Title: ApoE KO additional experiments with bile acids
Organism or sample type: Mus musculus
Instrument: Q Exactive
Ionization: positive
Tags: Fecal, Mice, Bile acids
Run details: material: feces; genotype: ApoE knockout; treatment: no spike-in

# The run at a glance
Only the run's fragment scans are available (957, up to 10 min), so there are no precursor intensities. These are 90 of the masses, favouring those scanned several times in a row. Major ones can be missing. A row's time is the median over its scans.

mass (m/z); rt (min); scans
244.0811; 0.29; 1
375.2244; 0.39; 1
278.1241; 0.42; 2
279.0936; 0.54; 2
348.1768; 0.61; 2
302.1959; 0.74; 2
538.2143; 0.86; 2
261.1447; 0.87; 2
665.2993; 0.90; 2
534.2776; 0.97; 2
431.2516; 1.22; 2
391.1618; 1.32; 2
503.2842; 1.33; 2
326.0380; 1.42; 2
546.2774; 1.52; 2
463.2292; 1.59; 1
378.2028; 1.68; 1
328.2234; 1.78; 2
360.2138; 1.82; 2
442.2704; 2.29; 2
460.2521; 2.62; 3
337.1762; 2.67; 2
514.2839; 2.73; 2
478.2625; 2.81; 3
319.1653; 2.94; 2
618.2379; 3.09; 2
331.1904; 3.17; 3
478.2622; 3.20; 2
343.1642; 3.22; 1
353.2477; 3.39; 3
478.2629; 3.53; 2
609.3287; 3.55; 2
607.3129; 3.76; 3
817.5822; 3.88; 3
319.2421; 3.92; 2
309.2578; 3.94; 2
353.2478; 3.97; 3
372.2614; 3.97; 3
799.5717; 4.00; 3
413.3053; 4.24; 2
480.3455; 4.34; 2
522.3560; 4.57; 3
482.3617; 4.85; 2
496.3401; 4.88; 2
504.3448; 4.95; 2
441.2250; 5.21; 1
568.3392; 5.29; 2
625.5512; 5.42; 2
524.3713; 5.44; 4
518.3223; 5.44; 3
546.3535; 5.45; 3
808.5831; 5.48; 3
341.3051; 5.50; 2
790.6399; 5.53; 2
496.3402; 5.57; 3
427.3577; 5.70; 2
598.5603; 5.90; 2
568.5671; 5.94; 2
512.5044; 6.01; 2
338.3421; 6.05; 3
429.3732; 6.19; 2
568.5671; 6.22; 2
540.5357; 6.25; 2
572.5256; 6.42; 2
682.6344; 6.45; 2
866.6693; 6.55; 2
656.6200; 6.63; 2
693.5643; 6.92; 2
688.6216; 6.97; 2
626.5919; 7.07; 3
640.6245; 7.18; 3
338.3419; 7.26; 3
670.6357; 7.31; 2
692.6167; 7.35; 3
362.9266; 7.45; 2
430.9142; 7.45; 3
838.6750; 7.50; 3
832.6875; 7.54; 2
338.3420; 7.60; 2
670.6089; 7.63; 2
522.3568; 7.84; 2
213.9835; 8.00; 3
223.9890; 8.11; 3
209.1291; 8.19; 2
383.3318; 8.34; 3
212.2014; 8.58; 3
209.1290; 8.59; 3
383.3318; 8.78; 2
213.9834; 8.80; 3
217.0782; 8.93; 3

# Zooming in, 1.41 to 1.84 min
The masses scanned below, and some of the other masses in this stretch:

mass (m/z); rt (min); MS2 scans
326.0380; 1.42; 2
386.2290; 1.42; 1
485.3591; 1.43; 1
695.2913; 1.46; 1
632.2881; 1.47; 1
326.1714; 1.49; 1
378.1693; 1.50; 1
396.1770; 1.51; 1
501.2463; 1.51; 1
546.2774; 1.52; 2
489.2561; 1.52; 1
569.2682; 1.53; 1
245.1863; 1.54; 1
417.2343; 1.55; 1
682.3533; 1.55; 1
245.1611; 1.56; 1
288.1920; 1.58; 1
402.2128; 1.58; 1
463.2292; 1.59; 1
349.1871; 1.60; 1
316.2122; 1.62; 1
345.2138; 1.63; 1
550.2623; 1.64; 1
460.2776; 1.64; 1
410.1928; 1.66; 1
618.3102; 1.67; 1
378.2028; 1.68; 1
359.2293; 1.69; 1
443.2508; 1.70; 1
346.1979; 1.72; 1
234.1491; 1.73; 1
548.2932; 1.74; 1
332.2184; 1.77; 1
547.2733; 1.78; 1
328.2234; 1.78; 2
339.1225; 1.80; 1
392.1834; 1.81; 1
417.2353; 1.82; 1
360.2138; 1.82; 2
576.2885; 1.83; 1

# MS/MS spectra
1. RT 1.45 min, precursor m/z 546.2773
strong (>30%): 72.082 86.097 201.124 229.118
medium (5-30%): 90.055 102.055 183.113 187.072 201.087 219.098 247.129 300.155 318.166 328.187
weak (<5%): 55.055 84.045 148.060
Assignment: Likely formula C23H39N5O10 ([M+H]+, ion C23H40N5O10+). (p = 0.98).
Fragment ions: 55.055: C4H7+ | 72.082: C4H10N+ | 84.045: C4H6NO+ | 86.097: C5H12N+ | 90.055: C3H8NO2+ | 102.055: C4H8NO2+ | 148.060: C5H10NO4+ | 183.113: C9H15N2O2+ | 187.072: C7H11N2O4+ | 201.087: C8H13N2O4+ | 201.124: C9H17N2O3+ | 219.098: C8H15N2O5+ | 229.118: C10H17N2O4+ | 247.129: C10H19N2O5+ | 300.155: C13H22N3O5+ | 318.166: C13H24N3O6+ | 328.187: C15H26N3O5+

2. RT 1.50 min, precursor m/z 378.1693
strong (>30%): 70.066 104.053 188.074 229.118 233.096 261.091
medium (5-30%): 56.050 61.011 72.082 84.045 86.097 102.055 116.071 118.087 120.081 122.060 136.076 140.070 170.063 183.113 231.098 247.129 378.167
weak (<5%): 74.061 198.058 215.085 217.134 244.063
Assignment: Likely formula C15H27N3O6S ([M+H]+, ion C15H28N3O6S+). (p = 0.96).
Fragment ions: 56.050: C3H6N+ | 61.011: C2H5S+ | 70.066: C4H8N+ | 72.082: C4H10N+ | 74.061: C3H8NO+ | 84.045: C4H6NO+ | 86.097: C5H12N+ | 102.055: C4H8NO2+ | 104.053: C4H10NS+ | 116.071: C5H10NO2+ | 118.087: C5H12NO2+ | 120.081: C8H10N+ | 122.060: C7H8NO+ | 136.076: C8H10NO+ | 140.070: C7H10NO2+ | 170.063: C8H12NOS+ | 183.113: C9H15N2O2+ (C6H13NO4S lost) | 188.074: C8H14NO2S+ (C7H14N2O4 lost) | 198.058: C9H12NO2S+ (C6H16N2O4 lost) | 215.085: C9H15N2O2S+ (C6H13NO4 lost) | 217.134: C13H17N2O+ | 229.118: C10H17N2O4+ (C5H11NO2S lost) | 231.098: C9H15N2O5+ (C6H13NOS lost) | 233.096: C9H17N2O3S+ (C6H11NO3 lost) | 244.063: C10H14NO4S+ (C5H14N2O2 lost) | 247.129: C10H19N2O5+ (C5H9NOS lost) | 261.091: C10H17N2O4S+ (C5H11NO2 lost) | 378.167: C15H28N3O6S+ (precursor)
Structure candidates for C15H27N3O6S [M+H]+, most likely first: Met-Glu-Val, CSCCC(N)C(=O)NC(CCC(=O)O)C(=O)NC(C(=O)O)C(C)C, p=0.11 | Glu-Met-Val, CSCCC(NC(=O)C(N)CCC(=O)O)C(=O)NC(C(=O)O)C(C)C, p=0.04 | something else, p=0.85

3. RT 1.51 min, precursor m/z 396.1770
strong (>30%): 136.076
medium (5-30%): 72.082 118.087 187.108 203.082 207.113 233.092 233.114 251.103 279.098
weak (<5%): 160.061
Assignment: Tentatively Tyr-Asp-Val, CC(C)C(NC(=O)C(CC(=O)O)NC(=O)C(N)Cc1ccc(O)cc1)C(=O)O or a related isomer (C18H25N3O7, [M+H]+). (p = 0.63).
Fragment ions: 72.082: C4H10N+ | 118.087: C5H12NO2+ | 136.076: C8H10NO+ | 160.061: C6H10NO4+ | 187.108: C8H15N2O3+ | 203.082: C11H11N2O2+ (C7H15NO5 lost) | 207.113: C11H15N2O2+ (C7H11NO5 lost) | 233.092: C12H13N2O3+ (C6H13NO4 lost) | 233.114: C9H17N2O5+ (C9H9NO2 lost) | 251.103: C12H15N2O4+ (C6H11NO3 lost) | 279.098: C13H15N2O5+ (C5H11NO2 lost)

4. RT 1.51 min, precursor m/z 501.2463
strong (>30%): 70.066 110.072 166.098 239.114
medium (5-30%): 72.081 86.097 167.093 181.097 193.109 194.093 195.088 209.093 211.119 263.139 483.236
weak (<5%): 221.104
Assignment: Likely formula C24H32N6O6 ([M+H]+, ion C24H33N6O6+). (p = 0.99). Class: Polypeptides.
Fragment ions: 70.066: C4H8N+ | 72.081: C4H10N+ | 86.097: C5H12N+ | 110.072: C5H8N3+ | 166.098: C8H12N3O+ | 167.093: C7H11N4O+ | 181.097: C9H13N2O2+ | 193.109: C9H13N4O+ | 194.093: C9H12N3O2+ | 195.088: C8H11N4O2+ | 209.093: C10H13N2O3+ | 211.119: C9H15N4O2+ | 221.104: C10H13N4O2+ | 239.114: C10H15N4O3+ | 263.139: C14H19N2O3+ | 483.236: C24H31N6O5+ (H2O lost)
Structure candidates for C24H32N6O6 [M+H]+, most likely first: CC(O)C(NC(=O)C(N)Cc1cnc[nH]1)C(=O)N1CCCC1C(=O)NC(Cc1ccccc1)C(=O)O (in silico), p=0.21 | something else, p=0.79

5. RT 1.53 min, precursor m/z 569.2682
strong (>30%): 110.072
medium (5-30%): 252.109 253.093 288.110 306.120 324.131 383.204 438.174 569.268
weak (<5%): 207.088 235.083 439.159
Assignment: Likely formula C23H36N8O9 ([M+H]+, ion C23H37N8O9+). (p = 0.98).
Fragment ions: 110.072: C5H8N3+ | 207.088: C9H11N4O2+ | 235.083: C10H11N4O3+ | 252.109: C10H14N5O3+ | 288.110: C13H14N5O3+ | 438.174: C17H24N7O7+ (C6H13NO2 lost) | 439.159: C17H23N6O8+ (C6H14N2O lost) | 569.268: C23H37N8O9+ (precursor)
Structure candidates for C23H36N8O9 [M+H]+, most likely first: CC(C)CC(NC(=O)C(CC(N)=O)NC(=O)C(Cc1cnc[nH]1)NC(=O)C(CCC(=O)O)NC(=O)CN)C(=O)O (in silico), p=0.09 | CCC(C)C(NC(=O)C(CC(N)=O)NC(=O)C(Cc1cnc[nH]1)NC(=O)C(CCC(=O)O)NC(=O)CN)C(=O)O (in silico), p=0.03 | something else, p=0.88

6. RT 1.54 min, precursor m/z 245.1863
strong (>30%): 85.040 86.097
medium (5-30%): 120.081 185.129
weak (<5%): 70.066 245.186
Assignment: Likely formula C12H24N2O3 ([M+H]+, ion C12H25N2O3+). (p = 0.98). Class: Carboxylic acids and derivatives.
Fragment ions: 70.066: C4H8N+ (C8H17NO3 lost) | 85.040: C3H5N2O+ (C9H20O2 lost) | 86.097: C5H12N+ (C7H13NO3 lost) | 120.081: C8H10N+ | 185.129: C9H17N2O2+ (C3H8O lost) | 245.186: C12H25N2O3+ (precursor)
Structure candidates for C12H24N2O3 [M+H]+, most likely first: H-Leu-Ile-OH, CCC(C)C(NC(=O)C(N)CC(C)C)C(=O)O, p=0.08 | Leucylleucine, CC(C)CC(N)C(=O)NC(CC(C)C)C(=O)O, p=0.05 | something else, p=0.87

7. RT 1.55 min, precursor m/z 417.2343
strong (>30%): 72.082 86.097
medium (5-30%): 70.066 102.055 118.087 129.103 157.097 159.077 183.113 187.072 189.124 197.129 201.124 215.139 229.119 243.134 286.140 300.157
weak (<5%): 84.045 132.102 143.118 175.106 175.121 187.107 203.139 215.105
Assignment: Likely formula C18H32N4O7 ([M+H]+, ion C18H33N4O7+). (p = 0.95).
Fragment ions: 70.066: C4H8N+ | 72.082: C4H10N+ | 84.045: C4H6NO+ | 86.097: C5H12N+ | 102.055: C4H8NO2+ | 118.087: C5H12NO2+ | 129.103: C6H13N2O+ | 132.102: C6H14NO2+ | 143.118: C7H15N2O+ | 157.097: C7H13N2O2+ | 159.077: C6H11N2O3+ | 183.113: C9H15N2O2+ | 187.072: C7H11N2O4+ | 189.124: C8H17N2O3+ | 197.129: C10H17N2O2+ | 201.124: C9H17N2O3+ | 203.139: C9H19N2O3+ | 215.139: C10H19N2O3+ | 229.119: C10H17N2O4+ (C8H16N2O3 lost) | 243.134: C11H19N2O4+ (C7H14N2O3 lost) | 286.140: C12H20N3O5+ (C6H13NO2 lost)

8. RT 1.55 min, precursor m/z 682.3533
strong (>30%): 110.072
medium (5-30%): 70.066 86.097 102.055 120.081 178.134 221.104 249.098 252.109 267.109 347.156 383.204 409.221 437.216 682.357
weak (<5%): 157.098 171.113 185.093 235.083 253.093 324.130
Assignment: Likely formula C29H47N9O10 ([M+H]+, ion C29H48N9O10+). (p = 0.90). Class: Polypeptides.
Fragment ions: 70.066: C4H8N+ | 86.097: C5H12N+ | 102.055: C4H8NO2+ | 110.072: C5H8N3+ | 120.081: C8H10N+ | 157.098: C7H13N2O2+ | 171.113: C8H15N2O2+ | 178.134: C10H16N3+ | 185.093: C8H13N2O3+ | 221.104: C10H13N4O2+ | 235.083: C10H11N4O3+ | 409.221: C18H29N6O5+ | 437.216: C19H29N6O6+ | 682.357: C29H48N9O10+ (precursor)

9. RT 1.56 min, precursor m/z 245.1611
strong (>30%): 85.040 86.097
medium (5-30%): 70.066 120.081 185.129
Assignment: Ion formula probably C10H21N4O3+. This spectrum alone may not be enough to confirm it. (p = 0.65).
Fragment ions: 70.066: C4H8N+ (C6H13N3O3 lost) | 85.040: C3H5N2O+ (C7H16N2O2 lost) | 86.097: C5H12N+ (C5H9N3O3 lost) | 120.081: C8H10N+ | 185.129: C9H17N2O2+ (CH4N2O lost)

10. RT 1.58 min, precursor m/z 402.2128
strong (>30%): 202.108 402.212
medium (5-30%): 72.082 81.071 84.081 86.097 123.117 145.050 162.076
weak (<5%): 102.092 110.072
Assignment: Likely formula C19H31NO8 ([M+H]+, ion C19H32NO8+). (p = 0.96). Class: Carboxylic acids and derivatives.
Fragment ions: 72.082: C4H10N+ | 81.071: C6H9+ | 84.081: C5H10N+ | 86.097: C5H12N+ | 102.092: C5H12NO+ | 123.117: C9H15+ | 145.050: C6H9O4+ | 162.076: C6H12NO4+ | 202.108: C9H16NO4+ | 402.212: C19H32NO8+ (precursor)
Structure candidates for C19H31NO8 [M+H]+, most likely first: CC1(C)CC(OC(=O)CCC(=O)O)CC(C)(C)N1CCOC(=O)CCC(=O)O (in silico), p=0.22 | something else, p=0.78

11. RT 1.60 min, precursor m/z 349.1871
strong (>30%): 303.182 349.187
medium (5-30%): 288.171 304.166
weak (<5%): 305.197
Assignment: Best formula C17H24N4O4 as [M+H]+; not identified further.
Fragment ions: 288.171: C16H22N3O2+ (CH3NO2 lost) | 303.182: C16H23N4O2+ (CH2O2 lost) | 304.166: C16H22N3O3+ (CH3NO lost) | 305.197: C16H25N4O2+ (CO2 lost) | 349.187: C17H25N4O4+ (precursor)

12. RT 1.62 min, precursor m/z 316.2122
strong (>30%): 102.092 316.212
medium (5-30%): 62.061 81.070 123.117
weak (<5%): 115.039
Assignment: Likely formula C16H29NO5 ([M+H]+, ion C16H30NO5+). (p = 0.91). Class: Fatty Acyls.
Fragment ions: 62.061: C2H8NO+ | 81.070: C6H9+ | 102.092: C5H12NO+ | 115.039: C5H7O3+ | 123.117: C9H15+ (C7H15NO5 lost) | 316.212: C16H30NO5+ (precursor)
Structure candidates for C16H29NO5 [M+H]+, most likely first: COC(=O)CCC(=O)OCCN1C(C)(C)CC(O)CC1(C)C, p=0.11 | CC1(C)CC(OC(=O)CCCC(=O)O)CC(C)(C)N1CCO (in silico), p=0.03 | COC(=O)CCC(=O)OC1CC(C)(C)N(CCO)C(C)(C)C1 (in silico), p=0.03 | something else, p=0.83

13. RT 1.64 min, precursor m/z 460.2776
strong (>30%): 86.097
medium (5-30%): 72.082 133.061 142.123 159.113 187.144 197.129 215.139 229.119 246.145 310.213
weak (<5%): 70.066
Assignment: Likely formula C20H37N5O7 ([M+H]+, ion C20H38N5O7+). (p = 0.97).
Fragment ions: 70.066: C4H8N+ | 72.082: C4H10N+ | 86.097: C5H12N+ | 133.061: C4H9N2O3+ | 142.123: C8H16NO+ | 159.113: C7H15N2O2+ | 187.144: C9H19N2O2+ | 197.129: C10H17N2O2+ | 215.139: C10H19N2O3+ | 229.119: C10H17N2O4+ | 246.145: C10H20N3O4+ | 310.213: C16H28N3O3+ (C4H10N2O4 lost)

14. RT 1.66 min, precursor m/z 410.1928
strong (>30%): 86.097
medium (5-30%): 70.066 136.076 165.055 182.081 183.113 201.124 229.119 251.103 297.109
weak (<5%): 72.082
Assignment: Tentatively Ile-Asp-Tyr, CCC(C)C(N)C(=O)NC(CC(=O)O)C(=O)NC(Cc1ccc(O)cc1)C(=O)O or a related isomer (C19H27N3O7, [M+H]+). (p = 0.52). Class: Polypeptides.
Fragment ions: 70.066: C4H8N+ | 72.082: C4H10N+ | 86.097: C5H12N+ | 136.076: C8H10NO+ | 165.055: C9H9O3+ | 182.081: C9H12NO3+ | 183.113: C9H15N2O2+ | 201.124: C9H17N2O3+ | 229.119: C10H17N2O4+ (C9H11NO3 lost) | 251.103: C12H15N2O4+ (C7H13NO3 lost) | 297.109: C13H17N2O6+ (C6H11NO lost)
Structure candidates for C19H27N3O7 [M+H]+, most likely first: Ile-Asp-Tyr, CCC(C)C(N)C(=O)NC(CC(=O)O)C(=O)NC(Cc1ccc(O)cc1)C(=O)O, p=0.37 | Leu-Asp-Tyr, CC(C)CC(N)C(=O)NC(CC(=O)O)C(=O)NC(Cc1ccc(O)cc1)C(=O)O, p=0.08 | something else, p=0.55

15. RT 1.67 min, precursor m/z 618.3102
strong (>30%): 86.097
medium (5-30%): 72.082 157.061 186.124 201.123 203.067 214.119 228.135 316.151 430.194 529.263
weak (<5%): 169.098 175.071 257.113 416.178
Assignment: Low-mass fragments fit 157.061 C6H9N2O3+, 86.097 C5H12N+.

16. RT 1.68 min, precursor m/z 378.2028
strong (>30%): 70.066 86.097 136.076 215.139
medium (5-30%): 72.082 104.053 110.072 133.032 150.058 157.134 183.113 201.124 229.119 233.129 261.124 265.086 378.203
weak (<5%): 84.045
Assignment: Tentatively Tyr-Pro-Val, CC(C)C(NC(=O)C1CCCN1C(=O)C(N)Cc1ccc(O)cc1)C(=O)O or a related isomer (C19H27N3O5, [M+H]+). (p = 0.63).
Fragment ions: 70.066: C4H8N+ | 72.082: C4H10N+ | 84.045: C4H6NO+ | 86.097: C5H12N+ | 110.072: C5H8N3+ | 136.076: C8H10NO+ | 157.134: C8H17N2O+ | 183.113: C9H15N2O2+ (C10H13NO3 lost) | 201.124: C9H17N2O3+ (C10H11NO2 lost) | 215.139: C10H19N2O3+ (C9H9NO2 lost) | 229.119: C10H17N2O4+ (C9H11NO lost) | 233.129: C13H17N2O2+ (C6H11NO3 lost) | 261.124: C14H17N2O3+ (C5H11NO2 lost) | 378.203: C19H28N3O5+ (precursor)

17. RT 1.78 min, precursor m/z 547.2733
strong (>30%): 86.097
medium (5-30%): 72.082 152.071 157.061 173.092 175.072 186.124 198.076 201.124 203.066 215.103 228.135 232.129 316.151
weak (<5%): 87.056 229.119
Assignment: Low-mass fragments fit 173.092 C7H13N2O3+, 157.061 C6H9N2O3+, 152.071 C8H10NO2+, 86.097 C5H12N+, 72.082 C4H10N+.

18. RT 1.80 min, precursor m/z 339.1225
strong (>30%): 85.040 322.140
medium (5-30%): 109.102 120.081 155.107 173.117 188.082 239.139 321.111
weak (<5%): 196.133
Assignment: Low-mass fragments fit 173.117 C9H17O3+, 155.107 C9H15O2+, 120.081 C8H10N+, 109.102 C8H13+, 85.040 C3H5N2O+.

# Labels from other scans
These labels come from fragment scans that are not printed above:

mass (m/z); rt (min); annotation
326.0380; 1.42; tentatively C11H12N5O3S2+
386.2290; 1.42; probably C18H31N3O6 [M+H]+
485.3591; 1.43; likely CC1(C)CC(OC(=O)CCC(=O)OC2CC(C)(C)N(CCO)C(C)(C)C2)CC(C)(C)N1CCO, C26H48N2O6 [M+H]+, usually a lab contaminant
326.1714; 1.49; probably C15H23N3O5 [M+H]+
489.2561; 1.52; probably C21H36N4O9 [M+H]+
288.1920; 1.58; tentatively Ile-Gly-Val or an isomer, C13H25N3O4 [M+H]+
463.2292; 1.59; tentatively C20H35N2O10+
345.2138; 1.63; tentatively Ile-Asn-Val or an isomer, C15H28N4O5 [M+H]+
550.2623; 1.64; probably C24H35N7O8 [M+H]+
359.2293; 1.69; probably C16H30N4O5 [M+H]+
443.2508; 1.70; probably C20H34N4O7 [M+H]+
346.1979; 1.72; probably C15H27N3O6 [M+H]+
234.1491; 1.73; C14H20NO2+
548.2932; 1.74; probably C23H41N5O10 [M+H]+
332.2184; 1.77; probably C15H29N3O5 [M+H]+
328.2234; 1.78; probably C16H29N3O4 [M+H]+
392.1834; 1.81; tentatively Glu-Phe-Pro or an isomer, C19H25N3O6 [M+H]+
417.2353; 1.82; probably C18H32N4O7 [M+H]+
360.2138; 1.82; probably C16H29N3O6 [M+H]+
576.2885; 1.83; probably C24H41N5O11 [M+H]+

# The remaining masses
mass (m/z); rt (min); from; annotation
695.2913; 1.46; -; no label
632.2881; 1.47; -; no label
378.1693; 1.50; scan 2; probably C15H27N3O6S [M+H]+
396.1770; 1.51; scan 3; tentatively Tyr-Asp-Val or an isomer, C18H25N3O7 [M+H]+
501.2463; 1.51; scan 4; probably C24H32N6O6 [M+H]+
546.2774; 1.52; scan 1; probably C23H39N5O10 [M+H]+
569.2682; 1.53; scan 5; probably C23H36N8O9 [M+H]+
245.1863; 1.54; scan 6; probably C12H24N2O3 [M+H]+
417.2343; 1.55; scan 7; probably C18H32N4O7 [M+H]+
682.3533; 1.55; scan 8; probably C29H47N9O10 [M+H]+
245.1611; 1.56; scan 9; tentatively C10H21N4O3+
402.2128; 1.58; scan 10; probably C19H31NO8 [M+H]+
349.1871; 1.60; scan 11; probably C17H24N4O4 [M+H]+
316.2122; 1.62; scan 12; probably C16H29NO5 [M+H]+
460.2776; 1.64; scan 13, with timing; probably [M+NH4]+ of the molecule that gives 443.2508 (C20H34N4O7)
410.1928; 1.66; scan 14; tentatively Ile-Asp-Tyr or an isomer, C19H27N3O7 [M+H]+
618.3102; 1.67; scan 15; no label
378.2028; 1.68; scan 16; tentatively Tyr-Pro-Val or an isomer, C19H27N3O5 [M+H]+
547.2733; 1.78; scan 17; no label
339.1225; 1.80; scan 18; no label

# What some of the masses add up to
- At 1.70 min, 2 masses probably come from one molecule, C20H34N4O7: 443.2508 [M+H]+ and 460.2776 [M+NH4]+.